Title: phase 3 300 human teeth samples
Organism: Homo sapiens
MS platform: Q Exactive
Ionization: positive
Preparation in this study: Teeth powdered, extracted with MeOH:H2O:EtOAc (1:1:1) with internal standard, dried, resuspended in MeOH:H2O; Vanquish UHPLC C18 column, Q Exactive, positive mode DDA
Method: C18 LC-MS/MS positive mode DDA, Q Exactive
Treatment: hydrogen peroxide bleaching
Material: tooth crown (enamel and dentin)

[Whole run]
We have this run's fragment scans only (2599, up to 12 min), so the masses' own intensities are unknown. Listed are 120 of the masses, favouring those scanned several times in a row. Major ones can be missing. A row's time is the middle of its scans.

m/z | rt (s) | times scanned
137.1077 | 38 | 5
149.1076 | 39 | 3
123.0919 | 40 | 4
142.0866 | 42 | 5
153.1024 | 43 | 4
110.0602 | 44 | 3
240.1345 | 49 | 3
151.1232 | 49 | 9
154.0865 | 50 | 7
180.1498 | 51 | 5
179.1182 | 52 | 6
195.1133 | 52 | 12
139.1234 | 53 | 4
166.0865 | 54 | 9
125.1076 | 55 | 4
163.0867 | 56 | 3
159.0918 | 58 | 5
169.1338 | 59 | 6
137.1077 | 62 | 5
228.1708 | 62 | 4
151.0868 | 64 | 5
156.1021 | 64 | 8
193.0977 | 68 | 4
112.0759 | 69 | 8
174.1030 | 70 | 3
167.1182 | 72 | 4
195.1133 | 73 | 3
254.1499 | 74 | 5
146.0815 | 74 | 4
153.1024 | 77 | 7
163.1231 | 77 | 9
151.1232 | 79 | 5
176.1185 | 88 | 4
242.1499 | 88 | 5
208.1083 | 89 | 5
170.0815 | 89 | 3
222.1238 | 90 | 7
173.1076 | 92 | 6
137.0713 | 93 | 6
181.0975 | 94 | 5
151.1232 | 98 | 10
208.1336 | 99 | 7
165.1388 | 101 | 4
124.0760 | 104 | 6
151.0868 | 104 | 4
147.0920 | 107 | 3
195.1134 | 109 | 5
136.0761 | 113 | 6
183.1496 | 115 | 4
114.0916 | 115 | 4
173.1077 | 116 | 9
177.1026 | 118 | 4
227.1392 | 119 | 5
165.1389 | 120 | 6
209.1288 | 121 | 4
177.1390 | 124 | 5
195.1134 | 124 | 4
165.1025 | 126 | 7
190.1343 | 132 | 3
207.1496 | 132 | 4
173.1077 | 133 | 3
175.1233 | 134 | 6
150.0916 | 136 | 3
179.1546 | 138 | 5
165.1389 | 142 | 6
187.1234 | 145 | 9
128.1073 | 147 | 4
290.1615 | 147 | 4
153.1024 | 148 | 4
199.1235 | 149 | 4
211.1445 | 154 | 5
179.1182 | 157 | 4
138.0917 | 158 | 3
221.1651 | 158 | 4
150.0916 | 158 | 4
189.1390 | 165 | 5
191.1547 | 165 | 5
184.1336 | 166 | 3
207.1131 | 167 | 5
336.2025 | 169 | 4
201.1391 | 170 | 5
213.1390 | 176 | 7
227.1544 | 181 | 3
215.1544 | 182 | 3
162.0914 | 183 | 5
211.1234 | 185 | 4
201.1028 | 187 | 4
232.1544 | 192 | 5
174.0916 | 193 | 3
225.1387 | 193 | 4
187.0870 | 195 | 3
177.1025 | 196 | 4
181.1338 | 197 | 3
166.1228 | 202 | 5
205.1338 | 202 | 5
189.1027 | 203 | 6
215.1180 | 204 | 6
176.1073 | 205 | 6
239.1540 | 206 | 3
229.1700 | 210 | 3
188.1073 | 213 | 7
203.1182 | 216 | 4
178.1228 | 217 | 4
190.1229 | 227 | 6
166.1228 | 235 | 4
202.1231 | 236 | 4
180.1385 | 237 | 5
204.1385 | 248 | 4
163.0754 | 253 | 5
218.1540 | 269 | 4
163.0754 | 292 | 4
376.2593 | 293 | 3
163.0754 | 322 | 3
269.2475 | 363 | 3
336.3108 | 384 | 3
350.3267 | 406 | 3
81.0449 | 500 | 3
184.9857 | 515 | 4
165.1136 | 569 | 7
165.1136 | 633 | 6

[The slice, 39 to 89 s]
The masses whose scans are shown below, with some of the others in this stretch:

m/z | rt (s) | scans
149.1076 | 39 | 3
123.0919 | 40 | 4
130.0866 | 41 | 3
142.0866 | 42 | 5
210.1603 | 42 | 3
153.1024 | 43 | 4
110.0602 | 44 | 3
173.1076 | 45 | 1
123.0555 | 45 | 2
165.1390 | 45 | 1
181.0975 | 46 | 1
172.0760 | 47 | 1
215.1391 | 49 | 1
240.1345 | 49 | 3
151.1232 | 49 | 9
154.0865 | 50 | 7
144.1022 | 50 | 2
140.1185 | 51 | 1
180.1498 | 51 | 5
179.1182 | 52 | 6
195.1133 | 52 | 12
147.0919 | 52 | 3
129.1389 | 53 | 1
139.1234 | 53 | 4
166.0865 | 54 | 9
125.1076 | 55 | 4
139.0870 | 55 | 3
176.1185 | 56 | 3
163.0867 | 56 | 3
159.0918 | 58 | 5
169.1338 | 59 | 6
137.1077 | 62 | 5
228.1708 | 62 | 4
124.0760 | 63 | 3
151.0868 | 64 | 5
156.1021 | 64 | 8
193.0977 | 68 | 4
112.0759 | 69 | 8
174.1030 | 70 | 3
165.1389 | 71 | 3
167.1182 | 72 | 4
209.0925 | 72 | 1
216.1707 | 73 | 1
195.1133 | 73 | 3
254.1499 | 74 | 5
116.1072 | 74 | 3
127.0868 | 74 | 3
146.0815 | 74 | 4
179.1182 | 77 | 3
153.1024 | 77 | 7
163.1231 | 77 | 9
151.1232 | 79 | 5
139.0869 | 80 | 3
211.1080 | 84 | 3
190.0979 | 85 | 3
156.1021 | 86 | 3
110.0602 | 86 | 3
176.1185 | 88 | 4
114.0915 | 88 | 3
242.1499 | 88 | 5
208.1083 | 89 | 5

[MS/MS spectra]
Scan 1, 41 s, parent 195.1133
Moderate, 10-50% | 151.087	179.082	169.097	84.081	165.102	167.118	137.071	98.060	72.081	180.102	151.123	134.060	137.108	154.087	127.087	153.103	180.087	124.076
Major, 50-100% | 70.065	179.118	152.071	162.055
Tentative composition C10H15N2O2+. A better scan would help confirm this.
Structure candidates for C10H14N2O2 [M+H]+, most likely first: 0.17 O=C1C2CCCN2C(=O)C2CCCN12 | 0.83 not listed
Peaks: 179.082 C9H11N2O2+ (loss of CH4) | 169.097 C8H13N2O2+ (loss of C2H2) | 167.118 C9H15N2O+ (loss of CO) | 165.102 C9H13N2O+ (loss of CH2O) | 154.087 C8H12NO2+ (loss of C2H3N) | 153.103 C8H13N2O+ (loss of C2H2O) | 152.071 C8H10NO2+ (loss of C2H5N) | 151.123 C9H15N2+ (loss of CO2) | 151.087 C8H11N2O+ (loss of C2H4O) | 137.108 C8H13N2+ (loss of C2H2O2) | 137.071 C7H9N2O+ (loss of C3H6O) | 134.060 C8H8NO+ (loss of C2H7NO) | 127.087 C6H11N2O+ (loss of C4H4O) | 124.076 C7H10NO+ (loss of C3H5NO) | 98.060 C5H8NO+ (loss of C5H7NO) | 84.081 C5H10N+ | 72.081 C4H10N+ | 70.065 C4H8N+

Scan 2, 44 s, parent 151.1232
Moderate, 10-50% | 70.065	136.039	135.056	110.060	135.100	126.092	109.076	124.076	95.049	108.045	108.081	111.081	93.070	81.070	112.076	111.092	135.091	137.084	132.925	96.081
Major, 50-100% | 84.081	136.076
Ion formula C9H15N2+; adduct and structure open. A better scan would help confirm this. Much of the strong signal is not assigned to this ion.

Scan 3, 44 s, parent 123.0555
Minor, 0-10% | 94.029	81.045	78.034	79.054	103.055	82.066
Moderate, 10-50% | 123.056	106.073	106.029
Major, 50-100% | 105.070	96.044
Ion C6H7N2O+, likely [M+H]+ of C6H6N2O; structure open.

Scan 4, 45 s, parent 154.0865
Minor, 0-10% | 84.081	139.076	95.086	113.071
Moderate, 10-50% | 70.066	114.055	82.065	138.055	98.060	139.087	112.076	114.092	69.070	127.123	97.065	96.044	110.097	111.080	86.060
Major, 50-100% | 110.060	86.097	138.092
Tentative composition C8H12NO2+.
Peaks: 138.055 C7H8NO2+ (loss of CH4) | 114.055 C5H8NO2+ (loss of C3H4) | 112.076 C6H10NO+ (loss of C2H2O) | 111.080 C7H11O+ (loss of HNCO) | 110.097 C7H12N+ (loss of CO2) | 110.060 C6H8NO+ (loss of C2H4O) | 98.060 C5H8NO+ (loss of C3H4O) | 97.065 C6H9O+ (loss of C2H3NO) | 96.044 C5H6NO+ (loss of C3H6O) | 95.086 C7H11+ (loss of CHNO2) | 86.060 C4H8NO+ (loss of C4H4O) | 84.081 C5H10N+ (loss of C3H2O2) | 82.065 C5H8N+ (loss of C3H4O2) | 70.066 C4H8N+ (loss of C4H4O2) | 69.070 C5H9+ (loss of C3H3NO2)

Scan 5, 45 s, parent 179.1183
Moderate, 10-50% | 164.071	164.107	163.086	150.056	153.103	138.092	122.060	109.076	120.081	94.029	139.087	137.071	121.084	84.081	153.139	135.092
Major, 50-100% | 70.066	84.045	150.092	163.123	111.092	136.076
Tentative composition C10H15N2O+. Possibly formed in the source.
Peaks: 163.086 C9H11N2O+ (loss of CH4) | 153.103 C8H13N2O+ (loss of C2H2) | 150.092 C9H12NO+ (loss of CH3N) | 139.087 C7H11N2O+ (loss of C3H4) | 138.092 C8H12NO+ (loss of C2H3N) | 137.071 C7H9N2O+ (loss of C3H6) | 136.076 C8H10NO+ (loss of C2H5N) | 135.092 C8H11N2+ (loss of C2H4O) | 122.060 C7H8NO+ (loss of C3H7N) | 120.081 C8H10N+ (loss of C2H5NO) | 111.092 C6H11N2+ (loss of C4H4O) | 109.076 C6H9N2+ (loss of C4H6O) | 94.029 C5H4NO+ (loss of C5H11N) | 84.081 C5H10N+ (loss of C5H5NO) | 84.045 C4H6NO+ (loss of C6H9N) | 70.066 C4H8N+

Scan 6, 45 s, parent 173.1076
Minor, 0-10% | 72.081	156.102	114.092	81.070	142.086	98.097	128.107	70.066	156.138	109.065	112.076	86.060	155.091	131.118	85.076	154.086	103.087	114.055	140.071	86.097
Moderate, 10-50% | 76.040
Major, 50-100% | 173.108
Tentative composition C11H13N2+. Possibly formed in the source.

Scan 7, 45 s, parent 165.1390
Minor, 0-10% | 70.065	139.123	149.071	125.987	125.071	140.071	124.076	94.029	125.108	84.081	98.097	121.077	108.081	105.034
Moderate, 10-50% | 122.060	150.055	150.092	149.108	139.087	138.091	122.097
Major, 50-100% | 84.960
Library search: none. Formula: undetermined. Fragments with one fitting formula: 149.108 C9H13N2+, 139.123 C8H15N2+, 125.108 C7H13N2+, 122.097 C8H12N+, 121.077 C7H9N2+, 108.081 C7H10N+, 98.097 C6H12N+, 84.081 C5H10N+, 70.065 C4H8N+.

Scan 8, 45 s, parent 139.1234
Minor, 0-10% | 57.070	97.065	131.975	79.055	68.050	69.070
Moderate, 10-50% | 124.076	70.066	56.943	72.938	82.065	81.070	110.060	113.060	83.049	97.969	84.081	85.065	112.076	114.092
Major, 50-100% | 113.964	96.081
Tentative composition C8H15N2+. A better scan would help confirm this. Much of the strong signal is not assigned to this ion.

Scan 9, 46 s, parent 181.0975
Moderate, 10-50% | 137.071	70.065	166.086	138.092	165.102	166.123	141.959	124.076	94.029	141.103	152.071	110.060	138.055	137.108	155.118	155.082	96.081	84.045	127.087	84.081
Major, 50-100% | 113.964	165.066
Tentative composition C9H13N2O2+. Another ion of the same compound would help confirm this.
Peaks: 165.066 C8H9N2O2+ (loss of CH4) | 155.082 C7H11N2O2+ (loss of C2H2) | 152.071 C8H10NO2+ (loss of CH3N) | 138.092 C8H12NO+ (loss of HNCO) | 138.055 C7H8NO2+ (loss of C2H5N) | 137.108 C8H13N2+ (loss of CO2) | 137.071 C7H9N2O+ (loss of C2H4O) | 127.087 C6H11N2O+ (loss of C3H2O) | 124.076 C7H10NO+ (loss of C2H3NO) | 110.060 C6H8NO+ (loss of C3H5NO) | 96.081 C6H10N+ (loss of C3H3NO2) | 94.029 C5H4NO+ (loss of C4H9NO) | 84.081 C5H10N+ (loss of C4H3NO2) | 84.045 C4H6NO+ (loss of C5H7NO) | 70.065 C4H8N+

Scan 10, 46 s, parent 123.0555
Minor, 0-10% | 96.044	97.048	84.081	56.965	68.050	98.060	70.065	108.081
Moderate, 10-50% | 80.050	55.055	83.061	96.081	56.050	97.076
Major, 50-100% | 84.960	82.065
Tentative composition C6H7N2O+. Much of the strong signal is not assigned to this ion.

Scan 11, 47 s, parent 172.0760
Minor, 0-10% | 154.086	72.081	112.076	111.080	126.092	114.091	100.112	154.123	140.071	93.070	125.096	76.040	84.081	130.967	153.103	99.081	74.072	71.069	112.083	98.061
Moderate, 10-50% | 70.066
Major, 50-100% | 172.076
Tentative composition C11H10NO+. Another ion of the same compound would help confirm this.

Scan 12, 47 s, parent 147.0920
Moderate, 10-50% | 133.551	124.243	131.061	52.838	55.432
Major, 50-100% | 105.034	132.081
Tentative composition C9H11N2+. A better scan would help confirm this. Much of the strong signal is not assigned to this ion.

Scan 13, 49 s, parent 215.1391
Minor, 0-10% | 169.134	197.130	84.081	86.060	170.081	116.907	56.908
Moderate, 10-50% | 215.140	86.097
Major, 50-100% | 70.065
Likely H-Pro-Val-OH, CC(C)C(NC(=O)C1CCCN1)C(=O)O or a close isomer (C10H18N2O3, [M+H]+).
Peaks: 215.140 precursor | 169.134 C9H17N2O+ (loss of CH2O2) | 86.097 C5H12N+ | 70.065 C4H8N+

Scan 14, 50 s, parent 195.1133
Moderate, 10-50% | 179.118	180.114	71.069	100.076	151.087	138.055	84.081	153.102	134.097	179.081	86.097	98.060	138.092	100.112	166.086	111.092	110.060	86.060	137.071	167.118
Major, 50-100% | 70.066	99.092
Tentative composition C10H15N2O2+.
Structure candidates for C10H14N2O2 [M+H]+, most likely first: 0.27 O=C1C2CCCN2C(=O)C2CCCN12 | 0.73 not listed
Peaks: 179.081 C9H11N2O2+ (loss of CH4) | 167.118 C9H15N2O+ (loss of CO) | 166.086 C9H12NO2+ (loss of CH3N) | 153.102 C8H13N2O+ (loss of C2H2O) | 151.087 C8H11N2O+ (loss of C2H4O) | 138.092 C8H12NO+ (loss of C2H3NO) | 138.055 C7H8NO2+ (loss of C3H7N) | 137.071 C7H9N2O+ (loss of C3H6O) | 134.097 C9H12N+ (loss of CH3NO2) | 111.092 C6H11N2+ (loss of C4H4O2) | 110.060 C6H8NO+ (loss of C4H7NO) | 100.076 C5H10NO+ (loss of C5H5NO) | 99.092 C5H11N2+ (loss of C5H4O2) | 98.060 C5H8NO+ (loss of C5H7NO) | 86.097 C5H12N+ | 86.060 C4H8NO+ | 84.081 C5H10N+ | 70.066 C4H8N+

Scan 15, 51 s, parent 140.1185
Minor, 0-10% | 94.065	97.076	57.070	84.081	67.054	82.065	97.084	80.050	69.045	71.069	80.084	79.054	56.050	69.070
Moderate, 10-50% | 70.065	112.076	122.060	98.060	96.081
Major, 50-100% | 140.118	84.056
Ion C7H14N3+, likely [M+H]+ of C7H13N3; structure open.
Peaks: 140.118 precursor | 97.076 C5H9N2+ (loss of C2H5N) | 96.081 C6H10N+ (loss of CH4N2) | 94.065 C6H8N+ (loss of CH6N2) | 84.081 C5H10N+ (loss of C2H4N2) | 84.056 C3H6N3+ (loss of C4H8) | 82.065 C5H8N+ (loss of C2H6N2) | 70.065 C4H8N+ (loss of C3H6N2) | 67.054 C5H7+ (loss of C2H7N3) | 57.070 C4H9+ (loss of C3H5N3)

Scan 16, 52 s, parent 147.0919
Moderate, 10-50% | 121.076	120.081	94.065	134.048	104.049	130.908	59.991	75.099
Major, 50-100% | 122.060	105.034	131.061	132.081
Tentative composition C9H11N2+. Much of the strong signal is not assigned to this ion.

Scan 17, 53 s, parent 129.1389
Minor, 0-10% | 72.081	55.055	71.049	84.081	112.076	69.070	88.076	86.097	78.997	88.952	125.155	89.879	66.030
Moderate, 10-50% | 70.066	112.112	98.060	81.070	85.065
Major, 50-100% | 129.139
Ion C7H17N2+, likely [M+H]+ of C7H16N2; structure open.
Peaks: 129.139 precursor | 112.112 C7H14N+ (loss of NH3) | 86.097 C5H12N+ (loss of C2H5N) | 84.081 C5H10N+ (loss of C2H7N) | 72.081 C4H10N+ (loss of C3H7N) | 70.066 C4H8N+ (loss of C3H9N) | 69.070 C5H9+ (loss of C2H8N2) | 55.055 C4H7+ (loss of C3H10N2)

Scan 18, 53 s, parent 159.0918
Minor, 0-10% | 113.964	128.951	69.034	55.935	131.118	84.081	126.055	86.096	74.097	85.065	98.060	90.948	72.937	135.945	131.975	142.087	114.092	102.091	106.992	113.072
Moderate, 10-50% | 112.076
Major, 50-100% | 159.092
Tentative composition C10H11N2+. A better scan would help confirm this.

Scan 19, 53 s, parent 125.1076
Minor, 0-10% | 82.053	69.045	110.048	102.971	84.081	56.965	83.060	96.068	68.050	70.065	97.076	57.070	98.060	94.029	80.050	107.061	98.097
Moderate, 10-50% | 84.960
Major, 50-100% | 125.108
Tentative composition C7H13N2+. A better scan would help confirm this.

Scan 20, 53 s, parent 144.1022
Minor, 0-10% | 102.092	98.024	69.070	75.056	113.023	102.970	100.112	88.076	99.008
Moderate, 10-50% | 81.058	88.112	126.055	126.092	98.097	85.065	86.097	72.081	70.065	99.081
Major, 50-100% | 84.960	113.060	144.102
Ion formula C7H14NO2+; adduct and structure open.
Peaks: 144.102 precursor | 126.092 C7H12NO+ (loss of H2O) | 113.060 C6H9O2+ (loss of CH5N) | 102.092 C5H12NO+ (loss of C2H2O) | 100.112 C6H14N+ (loss of CO2) | 99.081 C6H11O+ (loss of CH3NO) | 98.097 C6H12N+ (loss of CH2O2) | 88.112 C5H14N+ (loss of C2O2) | 88.076 C4H10NO+ (loss of C3H4O) | 86.097 C5H12N+ (loss of C2H2O2) | 85.065 C5H9O+ (loss of C2H5NO) | 72.081 C4H10N+ (loss of C3H4O2) | 70.065 C4H8N+ (loss of C3H6O2) | 69.070 C5H9+ (loss of C2H5NO2)

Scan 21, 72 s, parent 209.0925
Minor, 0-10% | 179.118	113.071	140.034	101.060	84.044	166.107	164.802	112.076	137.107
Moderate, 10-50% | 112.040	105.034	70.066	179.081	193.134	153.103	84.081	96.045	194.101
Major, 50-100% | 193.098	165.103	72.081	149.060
Tentative composition C10H13N2O3+.
Peaks: 179.081 C9H11N2O2+ (loss of CH2O) | 165.103 C9H13N2O+ (loss of CO2) | 153.103 C8H13N2O+ (loss of C2O2) | 149.060 C9H9O2+ (loss of CH4N2O) | 140.034 C6H6NO3+ (loss of C4H7N) | 137.107 C8H13N2+ (loss of C2O3) | 113.071 C5H9N2O+ (loss of C5H4O2) | 112.076 C6H10NO+ (loss of C4H3NO2) | 112.040 C5H6NO2+ (loss of C5H7NO) | 105.034 C7H5O+ | 101.060 C5H9O2+ | 96.045 C5H6NO+ | 84.081 C5H10N+ | 84.044 C4H6NO+ | 72.081 C4H10N+ | 70.066 C4H8N+

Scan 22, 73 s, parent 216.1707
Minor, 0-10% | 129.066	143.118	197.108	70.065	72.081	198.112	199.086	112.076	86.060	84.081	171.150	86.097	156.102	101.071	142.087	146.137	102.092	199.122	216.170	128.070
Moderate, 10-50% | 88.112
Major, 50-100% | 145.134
Ion C10H22N3O2+, likely [M+H]+ of C10H21N3O2; structure open. Likely class: Carboxylic acids and derivatives.
Peaks: 216.170 precursor | 171.150 C9H19N2O+ (loss of CH3NO) | 156.102 C8H14NO2+ (loss of C2H8N2) | 145.134 C7H17N2O+ (loss of C3H5NO) | 143.118 C7H15N2O+ (loss of C3H7NO) | 129.066 C5H9N2O2+ (loss of C5H13N) | 112.076 C6H10NO+ | 88.112 C5H14N+ | 86.097 C5H12N+ | 86.060 C4H8NO+ | 84.081 C5H10N+ | 72.081 C4H10N+ | 70.065 C4H8N+

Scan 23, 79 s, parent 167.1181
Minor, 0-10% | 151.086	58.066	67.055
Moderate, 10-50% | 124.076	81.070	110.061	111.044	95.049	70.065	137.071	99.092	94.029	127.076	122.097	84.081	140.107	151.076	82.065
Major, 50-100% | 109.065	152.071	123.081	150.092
Ion formula C9H15N2O+; adduct and structure open.
Peaks: 150.092 C9H12NO+ (loss of NH3) | 140.107 C8H14NO+ (loss of HCN) | 137.071 C7H9N2O+ (loss of C2H6) | 124.076 C7H10NO+ (loss of C2H5N) | 123.081 C8H11O+ (loss of CH4N2) | 122.097 C8H12N+ (loss of CH3NO) | 110.061 C6H8NO+ (loss of C3H7N) | 109.065 C7H9O+ (loss of C2H6N2) | 99.092 C5H11N2+ (loss of C4H4O) | 95.049 C6H7O+ (loss of C3H8N2) | 94.029 C5H4NO+ (loss of C4H11N) | 84.081 C5H10N+ (loss of C4H5NO) | 82.065 C5H8N+ (loss of C4H7NO) | 81.070 C6H9+ (loss of C3H6N2O) | 70.065 C4H8N+ (loss of C5H7NO) | 67.055 C5H7+ | 58.066 C3H8N+

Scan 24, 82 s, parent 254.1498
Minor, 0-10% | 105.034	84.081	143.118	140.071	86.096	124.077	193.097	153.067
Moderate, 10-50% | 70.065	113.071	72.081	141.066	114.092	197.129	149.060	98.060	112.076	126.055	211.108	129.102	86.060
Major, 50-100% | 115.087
Tentative composition C12H20N3O3+.
Peaks: 211.108 C10H15N2O3+ (loss of C2H5N) | 197.129 C10H17N2O2+ (loss of C2H3NO) | 193.097 C10H13N2O2+ (loss of C2H7NO) | 153.067 C7H9N2O2+ | 149.060 C9H9O2+ | 143.118 C7H15N2O+ | 141.066 C6H9N2O2+ | 140.071 C7H10NO2+ | 129.102 C6H13N2O+ | 126.055 C6H8NO2+ | 124.077 C7H10NO+ | 115.087 C5H11N2O+ | 114.092 C6H12NO+ | 113.071 C5H9N2O+ | 112.076 C6H10NO+ | 105.034 C7H5O+ | 98.060 C5H8NO+ | 86.096 C5H12N+ | 86.060 C4H8NO+ | 84.081 C5H10N+ | 72.081 C4H10N+ | 70.065 C4H8N+

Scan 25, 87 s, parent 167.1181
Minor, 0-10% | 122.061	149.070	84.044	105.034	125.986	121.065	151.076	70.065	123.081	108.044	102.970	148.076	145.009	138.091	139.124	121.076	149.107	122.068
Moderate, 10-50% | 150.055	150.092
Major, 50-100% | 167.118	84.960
Ion formula C9H15N2O+; adduct and structure open.

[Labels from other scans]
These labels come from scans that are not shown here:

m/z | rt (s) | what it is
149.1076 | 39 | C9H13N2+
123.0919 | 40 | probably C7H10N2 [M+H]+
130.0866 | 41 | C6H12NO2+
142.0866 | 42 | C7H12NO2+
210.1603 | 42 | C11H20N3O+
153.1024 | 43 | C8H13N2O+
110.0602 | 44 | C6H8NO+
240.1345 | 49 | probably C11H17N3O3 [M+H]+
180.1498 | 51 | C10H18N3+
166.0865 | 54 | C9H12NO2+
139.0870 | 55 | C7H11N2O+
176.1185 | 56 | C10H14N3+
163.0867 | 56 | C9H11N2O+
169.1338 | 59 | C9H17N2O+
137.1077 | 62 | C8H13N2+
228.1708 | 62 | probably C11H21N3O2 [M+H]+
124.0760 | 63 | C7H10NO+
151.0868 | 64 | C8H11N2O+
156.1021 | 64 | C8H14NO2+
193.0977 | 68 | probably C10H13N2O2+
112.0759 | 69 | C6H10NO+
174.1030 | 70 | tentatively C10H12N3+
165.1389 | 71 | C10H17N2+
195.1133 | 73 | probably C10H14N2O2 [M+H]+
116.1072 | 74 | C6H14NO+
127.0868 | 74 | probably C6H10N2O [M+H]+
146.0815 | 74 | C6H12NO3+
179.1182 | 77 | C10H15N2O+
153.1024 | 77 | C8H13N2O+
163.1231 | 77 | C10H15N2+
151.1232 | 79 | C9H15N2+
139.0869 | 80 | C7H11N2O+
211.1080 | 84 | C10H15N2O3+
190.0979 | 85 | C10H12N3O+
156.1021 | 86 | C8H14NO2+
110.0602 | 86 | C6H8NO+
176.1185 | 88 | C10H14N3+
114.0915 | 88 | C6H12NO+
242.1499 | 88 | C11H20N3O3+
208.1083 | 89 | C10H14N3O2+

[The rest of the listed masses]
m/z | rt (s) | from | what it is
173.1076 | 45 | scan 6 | tentatively C11H13N2+
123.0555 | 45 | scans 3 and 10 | probably C6H6N2O [M+H]+
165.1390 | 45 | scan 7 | unknown
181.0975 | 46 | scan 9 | tentatively C9H13N2O2+
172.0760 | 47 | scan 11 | tentatively C11H10NO+
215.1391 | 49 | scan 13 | likely H-Pro-Val-OH or an isomer, C10H18N2O3 [M+H]+
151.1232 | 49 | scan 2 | probably C9H15N2+ (the spectrum may be mixed)
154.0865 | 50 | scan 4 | tentatively C8H12NO2+
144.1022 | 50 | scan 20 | C7H14NO2+
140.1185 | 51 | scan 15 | probably C7H13N3 [M+H]+
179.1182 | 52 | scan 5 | tentatively C10H15N2O+
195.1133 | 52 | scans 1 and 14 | tentatively C10H15N2O2+
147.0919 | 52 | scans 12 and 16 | tentatively C9H11N2+ (the spectrum may be mixed)
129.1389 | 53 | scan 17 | probably C7H16N2 [M+H]+
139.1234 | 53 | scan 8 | tentatively C8H15N2+ (the spectrum may be mixed)
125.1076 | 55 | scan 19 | tentatively C7H13N2+
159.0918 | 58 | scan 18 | tentatively C10H11N2+
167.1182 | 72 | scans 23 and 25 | C9H15N2O+
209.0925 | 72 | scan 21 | tentatively C10H13N2O3+
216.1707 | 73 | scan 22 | probably C10H21N3O2 [M+H]+
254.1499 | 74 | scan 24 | tentatively C12H20N3O3+